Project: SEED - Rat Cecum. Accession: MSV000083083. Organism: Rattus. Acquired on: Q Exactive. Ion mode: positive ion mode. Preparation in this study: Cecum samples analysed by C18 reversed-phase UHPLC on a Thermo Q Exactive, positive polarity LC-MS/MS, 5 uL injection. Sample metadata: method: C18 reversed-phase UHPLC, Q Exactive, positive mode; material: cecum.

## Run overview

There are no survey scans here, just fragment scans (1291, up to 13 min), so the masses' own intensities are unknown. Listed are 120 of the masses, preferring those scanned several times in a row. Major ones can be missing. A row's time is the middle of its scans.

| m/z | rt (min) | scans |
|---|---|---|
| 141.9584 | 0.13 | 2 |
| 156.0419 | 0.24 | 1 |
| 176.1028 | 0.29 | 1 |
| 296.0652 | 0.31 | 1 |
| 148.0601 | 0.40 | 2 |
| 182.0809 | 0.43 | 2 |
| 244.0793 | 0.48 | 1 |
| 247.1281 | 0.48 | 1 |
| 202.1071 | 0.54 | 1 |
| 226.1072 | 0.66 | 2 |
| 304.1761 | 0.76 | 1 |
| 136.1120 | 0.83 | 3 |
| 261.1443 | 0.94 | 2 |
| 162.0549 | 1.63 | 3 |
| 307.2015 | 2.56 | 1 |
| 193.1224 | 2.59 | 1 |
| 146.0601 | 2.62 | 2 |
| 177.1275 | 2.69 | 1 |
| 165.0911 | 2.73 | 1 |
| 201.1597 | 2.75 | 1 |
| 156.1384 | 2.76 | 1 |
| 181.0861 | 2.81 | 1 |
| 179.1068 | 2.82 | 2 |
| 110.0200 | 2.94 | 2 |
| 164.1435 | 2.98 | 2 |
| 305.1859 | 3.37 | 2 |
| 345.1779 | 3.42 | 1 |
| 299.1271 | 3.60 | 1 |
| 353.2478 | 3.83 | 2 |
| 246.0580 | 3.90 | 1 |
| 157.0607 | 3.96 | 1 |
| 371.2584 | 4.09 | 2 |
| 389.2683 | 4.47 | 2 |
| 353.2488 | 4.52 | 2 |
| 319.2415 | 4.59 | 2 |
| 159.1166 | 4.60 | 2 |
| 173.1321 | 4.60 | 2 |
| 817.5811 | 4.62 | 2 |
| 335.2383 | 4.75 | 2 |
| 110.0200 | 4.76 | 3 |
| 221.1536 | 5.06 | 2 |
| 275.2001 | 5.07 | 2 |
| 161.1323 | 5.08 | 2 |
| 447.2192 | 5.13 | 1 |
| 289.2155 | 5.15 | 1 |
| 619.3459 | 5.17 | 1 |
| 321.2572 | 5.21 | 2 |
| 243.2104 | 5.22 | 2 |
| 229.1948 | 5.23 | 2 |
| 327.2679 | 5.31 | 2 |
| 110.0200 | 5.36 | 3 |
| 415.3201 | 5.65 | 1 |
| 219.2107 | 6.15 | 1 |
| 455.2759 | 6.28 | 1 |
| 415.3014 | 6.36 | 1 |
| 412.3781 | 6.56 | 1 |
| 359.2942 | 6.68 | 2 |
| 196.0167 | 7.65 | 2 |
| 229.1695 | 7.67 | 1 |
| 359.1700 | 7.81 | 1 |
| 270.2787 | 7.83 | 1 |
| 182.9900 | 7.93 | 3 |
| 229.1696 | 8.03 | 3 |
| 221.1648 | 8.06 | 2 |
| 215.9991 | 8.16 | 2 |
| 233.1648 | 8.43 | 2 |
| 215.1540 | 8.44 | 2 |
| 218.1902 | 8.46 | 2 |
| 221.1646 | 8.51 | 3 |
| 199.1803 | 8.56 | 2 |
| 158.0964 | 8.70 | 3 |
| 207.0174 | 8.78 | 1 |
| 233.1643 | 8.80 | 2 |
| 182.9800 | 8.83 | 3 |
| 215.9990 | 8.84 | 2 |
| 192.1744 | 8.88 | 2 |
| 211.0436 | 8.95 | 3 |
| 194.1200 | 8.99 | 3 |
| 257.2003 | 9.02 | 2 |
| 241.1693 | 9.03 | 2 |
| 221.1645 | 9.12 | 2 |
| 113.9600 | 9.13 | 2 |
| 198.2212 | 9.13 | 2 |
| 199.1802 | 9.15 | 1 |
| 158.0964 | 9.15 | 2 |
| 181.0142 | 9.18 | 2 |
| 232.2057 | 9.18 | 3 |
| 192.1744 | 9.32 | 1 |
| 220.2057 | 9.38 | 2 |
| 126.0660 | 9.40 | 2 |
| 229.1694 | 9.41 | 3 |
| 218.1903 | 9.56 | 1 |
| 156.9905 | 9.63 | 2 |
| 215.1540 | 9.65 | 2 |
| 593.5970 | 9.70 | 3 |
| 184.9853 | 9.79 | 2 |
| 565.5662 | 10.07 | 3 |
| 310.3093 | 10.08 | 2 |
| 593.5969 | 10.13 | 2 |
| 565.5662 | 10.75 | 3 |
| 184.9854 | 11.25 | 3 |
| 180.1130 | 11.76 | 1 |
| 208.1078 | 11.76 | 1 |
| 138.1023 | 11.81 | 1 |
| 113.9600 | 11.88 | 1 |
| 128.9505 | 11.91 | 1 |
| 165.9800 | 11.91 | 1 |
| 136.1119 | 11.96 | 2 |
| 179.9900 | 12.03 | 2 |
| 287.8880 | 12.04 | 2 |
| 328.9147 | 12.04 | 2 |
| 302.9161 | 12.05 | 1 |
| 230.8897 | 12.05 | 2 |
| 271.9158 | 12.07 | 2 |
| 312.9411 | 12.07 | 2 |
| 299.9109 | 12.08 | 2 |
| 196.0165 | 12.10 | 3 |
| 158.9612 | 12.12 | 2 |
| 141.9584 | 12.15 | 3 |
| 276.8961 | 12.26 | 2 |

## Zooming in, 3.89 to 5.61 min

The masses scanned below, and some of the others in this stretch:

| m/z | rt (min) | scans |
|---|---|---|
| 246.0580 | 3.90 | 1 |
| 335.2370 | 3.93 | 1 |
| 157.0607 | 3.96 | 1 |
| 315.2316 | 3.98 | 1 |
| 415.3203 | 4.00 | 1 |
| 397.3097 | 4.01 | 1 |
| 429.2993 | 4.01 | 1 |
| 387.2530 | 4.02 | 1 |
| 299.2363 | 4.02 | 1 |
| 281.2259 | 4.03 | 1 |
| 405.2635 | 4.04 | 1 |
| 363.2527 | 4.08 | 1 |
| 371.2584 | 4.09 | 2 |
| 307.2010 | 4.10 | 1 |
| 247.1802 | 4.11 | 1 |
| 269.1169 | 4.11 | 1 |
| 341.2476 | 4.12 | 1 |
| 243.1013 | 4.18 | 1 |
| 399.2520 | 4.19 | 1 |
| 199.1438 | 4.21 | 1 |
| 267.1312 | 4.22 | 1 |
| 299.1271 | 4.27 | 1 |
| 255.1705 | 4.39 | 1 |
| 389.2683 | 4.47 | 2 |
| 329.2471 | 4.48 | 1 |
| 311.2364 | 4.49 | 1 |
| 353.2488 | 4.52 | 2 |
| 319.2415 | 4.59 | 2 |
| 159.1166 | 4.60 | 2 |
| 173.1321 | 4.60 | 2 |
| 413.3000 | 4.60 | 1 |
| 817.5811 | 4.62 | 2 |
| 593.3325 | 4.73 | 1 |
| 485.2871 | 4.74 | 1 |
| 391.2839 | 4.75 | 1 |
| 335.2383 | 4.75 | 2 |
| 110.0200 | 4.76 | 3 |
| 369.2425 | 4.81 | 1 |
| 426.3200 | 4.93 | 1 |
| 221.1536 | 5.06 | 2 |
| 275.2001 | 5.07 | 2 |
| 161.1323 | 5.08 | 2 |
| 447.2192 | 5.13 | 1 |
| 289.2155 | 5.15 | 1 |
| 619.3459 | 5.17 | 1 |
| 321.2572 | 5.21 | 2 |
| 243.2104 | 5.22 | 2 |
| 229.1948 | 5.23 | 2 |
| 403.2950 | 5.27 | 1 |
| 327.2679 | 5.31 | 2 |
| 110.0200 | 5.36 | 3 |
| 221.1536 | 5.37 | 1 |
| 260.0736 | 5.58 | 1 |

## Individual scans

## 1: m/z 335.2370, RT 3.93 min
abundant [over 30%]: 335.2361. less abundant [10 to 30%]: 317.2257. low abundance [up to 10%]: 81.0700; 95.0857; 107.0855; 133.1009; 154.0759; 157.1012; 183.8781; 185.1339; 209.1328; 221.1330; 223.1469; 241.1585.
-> Best ion formula, uncertain: C24H31O+. Possibly formed in the source.
Fragment ions: 81.0700 = C6H9+; 95.0857 = C7H11+; 107.0855 = C8H11+; 133.1009 = C10H13+; 157.1012 = C12H13+; 209.1328 = C16H17+; 221.1330 = C17H17+; 241.1585 = C17H21O+ loss of C7H10; 317.2257 = C24H29+ loss of H2O; 335.2361 = precursor

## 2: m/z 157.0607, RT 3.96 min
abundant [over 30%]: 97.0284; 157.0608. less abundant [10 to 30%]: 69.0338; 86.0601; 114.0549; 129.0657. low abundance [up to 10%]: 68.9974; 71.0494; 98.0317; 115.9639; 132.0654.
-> Ion formula C6H9N2O3+; adduct and structure open. Class: Diazines. Possibly formed in the source.
Fragment ions: 68.9974 = C3HO2+ loss of C3H8N2O; 69.0338 = C4H5O+ loss of C2H4N2O2; 86.0601 = C4H8NO+ loss of C2HNO2; 97.0284 = C5H5O2+ loss of CH4N2O; 114.0549 = C5H8NO2+ loss of HNCO; 129.0657 = C5H9N2O2+ loss of CO; 157.0608 = precursor

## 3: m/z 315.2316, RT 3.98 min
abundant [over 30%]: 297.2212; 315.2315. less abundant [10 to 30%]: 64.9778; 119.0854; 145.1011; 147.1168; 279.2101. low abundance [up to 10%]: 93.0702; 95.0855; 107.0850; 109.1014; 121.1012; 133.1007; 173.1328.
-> Ion formula C21H31O2+; adduct and structure open. Class: Steroids and steroid derivatives.
Fragment ions: 93.0702 = C7H9+; 95.0855 = C7H11+; 107.0850 = C8H11+; 109.1014 = C8H13+; 119.0854 = C9H11+; 121.1012 = C9H13+; 133.1007 = C10H13+; 145.1011 = C11H13+; 147.1168 = C11H15+; 173.1328 = C13H17+; 279.2101 = C21H27+ loss of 2 H2O; 297.2212 = C21H29O+ loss of H2O; 315.2315 = precursor

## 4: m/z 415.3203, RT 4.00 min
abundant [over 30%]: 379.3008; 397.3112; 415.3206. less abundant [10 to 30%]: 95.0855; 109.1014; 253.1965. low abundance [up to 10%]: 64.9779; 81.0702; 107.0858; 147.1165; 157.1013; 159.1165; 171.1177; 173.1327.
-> Ion formula C27H43O3+; adduct and structure open. Class: Steroids and steroid derivatives.
Fragment ions: 81.0702 = C6H9+; 95.0855 = C7H11+; 107.0858 = C8H11+; 109.1014 = C8H13+; 147.1165 = C11H15+; 157.1013 = C12H13+; 159.1165 = C12H15+; 173.1327 = C13H17+; 397.3112 = C27H41O2+ loss of H2O; 415.3206 = precursor
Candidates for C27H42O3 [M+H]+, with the chance of each: CC1CCC2(OC1)OC1CC3C4CC=C5CC(O)CCC5(C)C4CCC3C1(C)C2C: 0.09; Pseudodiosgenin, CC1=C(CCC(C)CO)OC2CC3C4CC=C5CC(O)CCC5(C)C4CCC3(C)C12: 0.05; not listed: 0.86

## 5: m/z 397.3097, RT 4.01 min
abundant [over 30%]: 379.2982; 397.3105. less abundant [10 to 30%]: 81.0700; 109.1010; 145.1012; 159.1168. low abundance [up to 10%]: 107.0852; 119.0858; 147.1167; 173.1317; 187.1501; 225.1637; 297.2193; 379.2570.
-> Ion formula C27H41O2+; adduct and structure open.
Fragment ions: 81.0700 = C6H9+; 107.0852 = C8H11+; 109.1010 = C8H13+; 119.0858 = C9H11+; 145.1012 = C11H13+; 147.1167 = C11H15+; 159.1168 = C12H15+; 173.1317 = C13H17+; 225.1637 = C17H21+; 379.2982 = C27H39O+ loss of H2O; 397.3105 = precursor

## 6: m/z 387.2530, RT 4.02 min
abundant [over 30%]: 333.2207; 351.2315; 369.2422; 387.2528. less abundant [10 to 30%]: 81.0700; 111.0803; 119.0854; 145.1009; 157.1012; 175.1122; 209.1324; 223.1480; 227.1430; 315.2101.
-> Level 3: related to the [M+H-2H2O]+ ion of 3alpha,6beta,7beta,12alpha-Tetrahydroxy-5beta-cholan-24-oic Acid, CC(CCC(=O)O)C1CCC2C3C(O)C(O)C4CC(O)CCC4(C)C3CC(O)C12C, with -H2 (-2.0157 Da). That gives C24H35O4+. Treat the relationship as a lead only.
Fragment ions: 119.0854 = C9H11+; 145.1009 = C11H13+; 157.1012 = C12H13+; 175.1122 = C12H15O+; 209.1324 = C16H17+; 223.1480 = C17H19+; 227.1430 = C16H19O+; 315.2101 = C24H27+; 333.2207 = C24H29O+ loss of 3 H2O; 351.2315 = C24H31O2+ loss of 2 H2O; 369.2422 = C24H33O3+ loss of H2O; 387.2528 = precursor

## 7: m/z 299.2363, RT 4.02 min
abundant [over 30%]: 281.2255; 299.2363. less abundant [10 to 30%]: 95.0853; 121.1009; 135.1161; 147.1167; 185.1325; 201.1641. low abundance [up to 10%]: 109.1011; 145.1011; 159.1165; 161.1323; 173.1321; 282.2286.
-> Ion formula C21H31O+; adduct and structure open. Class: Steroids and steroid derivatives.
Fragment ions: 95.0853 = C7H11+; 109.1011 = C8H13+; 121.1009 = C9H13+; 135.1161 = C10H15+; 145.1011 = C11H13+; 147.1167 = C11H15+; 159.1165 = C12H15+; 161.1323 = C12H17+; 173.1321 = C13H17+; 185.1325 = C14H17+; 201.1641 = C15H21+ loss of C6H10O; 281.2255 = C21H29+ loss of H2O; 299.2363 = precursor

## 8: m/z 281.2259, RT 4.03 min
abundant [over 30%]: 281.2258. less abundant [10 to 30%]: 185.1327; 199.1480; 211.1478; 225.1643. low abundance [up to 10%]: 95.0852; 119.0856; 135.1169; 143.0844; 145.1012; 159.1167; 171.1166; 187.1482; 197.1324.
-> Ion formula C21H29+; adduct and structure open.
Fragment ions: 95.0852 = C7H11+; 119.0856 = C9H11+; 135.1169 = C10H15+; 145.1012 = C11H13+; 159.1167 = C12H15+; 171.1166 = C13H15+; 185.1327 = C14H17+ loss of C7H12; 187.1482 = C14H19+ loss of C7H10; 197.1324 = C15H17+ loss of C6H12; 199.1480 = C15H19+ loss of C6H10; 211.1478 = C16H19+ loss of C5H10; 225.1643 = C17H21+ loss of C4H8; 281.2258 = precursor

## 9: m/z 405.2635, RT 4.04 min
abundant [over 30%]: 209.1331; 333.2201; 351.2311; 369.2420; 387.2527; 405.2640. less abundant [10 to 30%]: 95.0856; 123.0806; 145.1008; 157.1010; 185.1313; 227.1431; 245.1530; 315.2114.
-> Ion formula C24H37O5+; adduct and structure open. Class: Steroids and steroid derivatives.
Fragment ions: 95.0856 = C7H11+; 123.0806 = C8H11O+; 145.1008 = C11H13+; 157.1010 = C12H13+; 209.1331 = C16H17+; 227.1431 = C16H19O+; 245.1530 = C16H21O2+; 315.2114 = C24H27+; 333.2201 = C24H29O+; 351.2311 = C24H31O2+ loss of 3 H2O; 369.2420 = C24H33O3+ loss of 2 H2O; 387.2527 = C24H35O4+ loss of H2O; 405.2640 = precursor

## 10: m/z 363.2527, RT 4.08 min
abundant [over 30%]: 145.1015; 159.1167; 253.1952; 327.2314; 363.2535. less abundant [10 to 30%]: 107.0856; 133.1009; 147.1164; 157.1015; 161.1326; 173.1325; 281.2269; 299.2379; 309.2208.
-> Ion C22H35O4+, likely [M+H]+ of C22H34O4; structure open. Class: Steroids and steroid derivatives.
Fragment ions: 107.0856 = C8H11+; 133.1009 = C10H13+; 145.1015 = C11H13+; 147.1164 = C11H15+; 157.1015 = C12H13+; 159.1167 = C12H15+; 161.1326 = C12H17+; 173.1325 = C13H17+; 253.1952 = C19H25+; 281.2269 = C21H29+; 309.2208 = C22H29O+ loss of 3 H2O; 327.2314 = C22H31O2+ loss of 2 H2O; 363.2535 = precursor
Candidates, with the chance of each: Dinorhyocholic acid, CC(C(=O)O)C1CCC2C3C(O)C(O)C4CC(O)CCC4(C)C3CCC12C as [M+H-H2O]+: 0.12; CC1C(=O)OC2CC3C4CCC5CC(O)C(O)CC5(C)C4CCC3(C)C21 as [M+H]+: 0.09; CC(C(=O)O)C1CCC2C3CCC4CC(O)CCC4(C)C3C(=O)CC12C as [M+H]+: 0.08; Dinoravicholic acid, CC(C(=O)O)C1C(O)CC2C3C(O)CC4CC(O)CCC4(C)C3CCC21C as [M+H-H2O]+: 0.07; not listed: 0.64

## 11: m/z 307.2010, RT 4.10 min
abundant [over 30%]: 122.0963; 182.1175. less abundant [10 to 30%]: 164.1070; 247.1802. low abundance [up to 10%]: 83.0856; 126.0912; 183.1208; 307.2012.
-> Best ion formula, uncertain: C17H27N2O3+.
Fragment ions: 83.0856 = C6H11+; 122.0963 = C8H12N+; 126.0912 = C7H12NO+; 164.1070 = C10H14NO+; 182.1175 = C10H16NO2+; 247.1802 = C15H23N2O+ loss of C2H4O2; 307.2012 = precursor

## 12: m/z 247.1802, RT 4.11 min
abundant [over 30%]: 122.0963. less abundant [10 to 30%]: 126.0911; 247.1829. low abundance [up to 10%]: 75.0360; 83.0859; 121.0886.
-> Ion formula C15H23N2O+; adduct and structure open.
Fragment ions: 122.0963 = C8H12N+; 126.0911 = C7H12NO+; 247.1829 = precursor

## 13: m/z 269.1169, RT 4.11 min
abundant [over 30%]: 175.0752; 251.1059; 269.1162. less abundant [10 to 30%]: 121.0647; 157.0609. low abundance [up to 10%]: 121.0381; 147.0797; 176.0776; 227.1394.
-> Ion formula C17H17O3+; adduct and structure open.
Fragment ions: 121.0647 = C8H9O+; 147.0797 = C10H11O+; 175.0752 = C11H11O2+ loss of C6H6O; 251.1059 = C17H15O2+ loss of H2O; 269.1162 = precursor

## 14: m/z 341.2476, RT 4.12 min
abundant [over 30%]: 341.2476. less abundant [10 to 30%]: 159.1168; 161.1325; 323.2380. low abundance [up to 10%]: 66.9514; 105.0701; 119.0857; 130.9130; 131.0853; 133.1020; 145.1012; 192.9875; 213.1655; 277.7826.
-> Ion formula C23H33O2+; adduct and structure open.
Fragment ions: 105.0701 = C8H9+; 119.0857 = C9H11+; 131.0853 = C10H11+; 133.1020 = C10H13+; 145.1012 = C11H13+; 159.1168 = C12H15+; 161.1325 = C12H17+; 341.2476 = precursor
Candidates for C23H32O2 [M+H]+, with the chance of each: Medrogestone, CC(=O)C1(C)CCC2C3C=C(C)C4=CC(=O)CCC4(C)C3CCC21C: 0.34; CC=C1CCC2C(=C1C)CC1C2CC=C2CC(OC(C)=O)CCC21C: 0.19; not listed: 0.47

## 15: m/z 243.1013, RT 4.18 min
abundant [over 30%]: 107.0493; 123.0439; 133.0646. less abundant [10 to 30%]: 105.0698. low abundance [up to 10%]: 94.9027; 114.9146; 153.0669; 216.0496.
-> Ion formula C15H15O3+; adduct and structure open. Class: Isoflavonoids.
Fragment ions: 105.0698 = C8H9+; 107.0493 = C7H7O+; 123.0439 = C7H7O2+; 133.0646 = C9H9O+

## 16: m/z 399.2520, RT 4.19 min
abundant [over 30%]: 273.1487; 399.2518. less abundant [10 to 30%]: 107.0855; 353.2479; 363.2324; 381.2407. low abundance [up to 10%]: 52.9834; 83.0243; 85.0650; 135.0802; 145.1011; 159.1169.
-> Ion formula C25H35O4+; adduct and structure open.
Fragment ions: 85.0650 = C5H9O+; 107.0855 = C8H11+; 135.0802 = C9H11O+; 145.1011 = C11H13+; 159.1169 = C12H15+; 273.1487 = C17H21O3+; 353.2479 = C24H33O2+ loss of CH2O2; 363.2324 = C25H31O2+ loss of 2 H2O; 381.2407 = C25H33O3+ loss of H2O; 399.2518 = precursor

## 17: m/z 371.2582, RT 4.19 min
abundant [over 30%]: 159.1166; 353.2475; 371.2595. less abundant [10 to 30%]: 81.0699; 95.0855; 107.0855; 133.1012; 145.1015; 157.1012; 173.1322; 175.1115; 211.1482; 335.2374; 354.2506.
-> Ion formula C24H35O3+; adduct and structure open. Class: Steroids and steroid derivatives.
Fragment ions: 81.0699 = C6H9+; 95.0855 = C7H11+; 107.0855 = C8H11+; 133.1012 = C10H13+; 145.1015 = C11H13+; 157.1012 = C12H13+; 159.1166 = C12H15+; 173.1322 = C13H17+; 175.1115 = C12H15O+; 211.1482 = C16H19+; 335.2374 = C24H31O+ loss of 2 H2O; 353.2475 = C24H33O2+ loss of H2O; 371.2595 = precursor

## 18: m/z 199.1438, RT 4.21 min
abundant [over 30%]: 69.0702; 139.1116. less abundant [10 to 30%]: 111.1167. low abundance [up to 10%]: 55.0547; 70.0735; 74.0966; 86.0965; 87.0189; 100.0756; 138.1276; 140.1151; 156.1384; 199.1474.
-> Ion formula C10H19N2O2+; adduct and structure open.
Fragment ions: 55.0547 = C4H7+; 69.0702 = C5H9+; 74.0966 = C4H12N+; 87.0189 = C2H3N2O2+; 111.1167 = C8H15+ loss of C2H4N2O2; 138.1276 = C9H16N+ loss of CH3NO2; 139.1116 = C9H15O+ loss of CH4N2O; 156.1384 = C9H18NO+ loss of HNCO

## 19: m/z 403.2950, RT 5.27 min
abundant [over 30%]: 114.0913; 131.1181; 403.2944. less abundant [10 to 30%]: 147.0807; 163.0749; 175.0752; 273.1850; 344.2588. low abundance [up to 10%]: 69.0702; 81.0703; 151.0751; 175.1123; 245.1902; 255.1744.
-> Best ion formula, uncertain: C24H39N2O3+.
Fragment ions: 69.0702 = C5H9+; 81.0703 = C6H9+; 114.0913 = C6H12NO+; 131.1181 = C6H15N2O+; 147.0807 = C10H11O+; 151.0751 = C9H11O2+; 163.0749 = C10H11O2+; 175.0752 = C11H11O2+; 175.1123 = C12H15O+; 245.1902 = C17H25O+; 255.1744 = C18H23O+; 273.1850 = C18H25O2+; 344.2588 = C22H34NO2+ loss of C2H5NO; 403.2944 = precursor

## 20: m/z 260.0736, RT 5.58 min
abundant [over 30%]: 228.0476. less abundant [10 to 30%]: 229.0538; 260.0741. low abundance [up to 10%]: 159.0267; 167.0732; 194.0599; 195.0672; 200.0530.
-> Ion formula C14H14NO2S+; adduct and structure open.
Fragment ions: 194.0599 = C13H8NO+; 200.0530 = C12H10NS+ loss of C2H4O2; 228.0476 = C13H10NOS+ loss of CH4O; 260.0741 = precursor

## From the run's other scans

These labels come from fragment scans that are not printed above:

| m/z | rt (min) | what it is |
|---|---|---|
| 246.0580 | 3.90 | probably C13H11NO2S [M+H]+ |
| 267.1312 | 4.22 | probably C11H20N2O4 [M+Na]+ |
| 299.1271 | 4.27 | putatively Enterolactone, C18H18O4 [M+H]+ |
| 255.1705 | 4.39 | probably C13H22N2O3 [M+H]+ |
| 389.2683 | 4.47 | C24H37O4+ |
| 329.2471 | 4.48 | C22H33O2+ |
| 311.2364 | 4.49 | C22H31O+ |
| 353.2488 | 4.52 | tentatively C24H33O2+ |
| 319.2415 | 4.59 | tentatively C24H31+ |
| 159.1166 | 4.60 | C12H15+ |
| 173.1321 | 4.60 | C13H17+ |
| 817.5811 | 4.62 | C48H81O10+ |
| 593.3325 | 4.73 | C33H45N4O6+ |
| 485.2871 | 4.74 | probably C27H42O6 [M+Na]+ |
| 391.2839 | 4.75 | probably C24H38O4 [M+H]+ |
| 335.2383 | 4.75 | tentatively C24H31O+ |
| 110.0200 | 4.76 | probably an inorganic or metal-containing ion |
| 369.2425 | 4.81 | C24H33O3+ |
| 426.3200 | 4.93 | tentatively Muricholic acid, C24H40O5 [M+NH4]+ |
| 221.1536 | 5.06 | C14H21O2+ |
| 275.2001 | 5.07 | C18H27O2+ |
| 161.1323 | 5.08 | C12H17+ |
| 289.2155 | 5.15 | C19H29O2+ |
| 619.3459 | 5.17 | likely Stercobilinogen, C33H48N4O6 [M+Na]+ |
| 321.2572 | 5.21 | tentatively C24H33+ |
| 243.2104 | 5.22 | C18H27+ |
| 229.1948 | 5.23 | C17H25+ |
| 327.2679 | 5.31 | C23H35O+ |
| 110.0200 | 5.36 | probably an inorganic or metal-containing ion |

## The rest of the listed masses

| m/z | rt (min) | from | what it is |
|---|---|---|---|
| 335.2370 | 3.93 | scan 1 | tentatively C24H31O+ |
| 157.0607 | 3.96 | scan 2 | C6H9N2O3+ |
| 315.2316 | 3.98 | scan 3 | C21H31O2+ |
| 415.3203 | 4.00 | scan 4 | C27H43O3+ |
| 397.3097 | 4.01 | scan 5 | C27H41O2+ |
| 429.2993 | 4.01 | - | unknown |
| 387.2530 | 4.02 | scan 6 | C24H35O4+ |
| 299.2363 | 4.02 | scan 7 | C21H31O+ |
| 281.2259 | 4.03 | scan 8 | C21H29+ |
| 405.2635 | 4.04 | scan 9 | C24H37O5+ |
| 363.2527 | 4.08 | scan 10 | probably C22H34O4 [M+H]+ |
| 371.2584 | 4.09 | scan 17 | C24H35O3+ |
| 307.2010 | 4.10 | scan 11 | tentatively C17H27N2O3+ |
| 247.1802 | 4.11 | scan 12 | C15H23N2O+ |
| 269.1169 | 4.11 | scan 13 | C17H17O3+ |
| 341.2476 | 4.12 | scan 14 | C23H33O2+ |
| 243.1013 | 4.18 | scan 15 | C15H15O3+ |
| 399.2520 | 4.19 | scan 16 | C25H35O4+ |
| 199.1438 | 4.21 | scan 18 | C10H19N2O2+ |
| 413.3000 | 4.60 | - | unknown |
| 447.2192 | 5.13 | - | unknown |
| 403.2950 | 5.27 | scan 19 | tentatively C24H39N2O3+ |
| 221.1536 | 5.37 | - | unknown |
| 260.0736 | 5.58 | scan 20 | C14H14NO2S+ |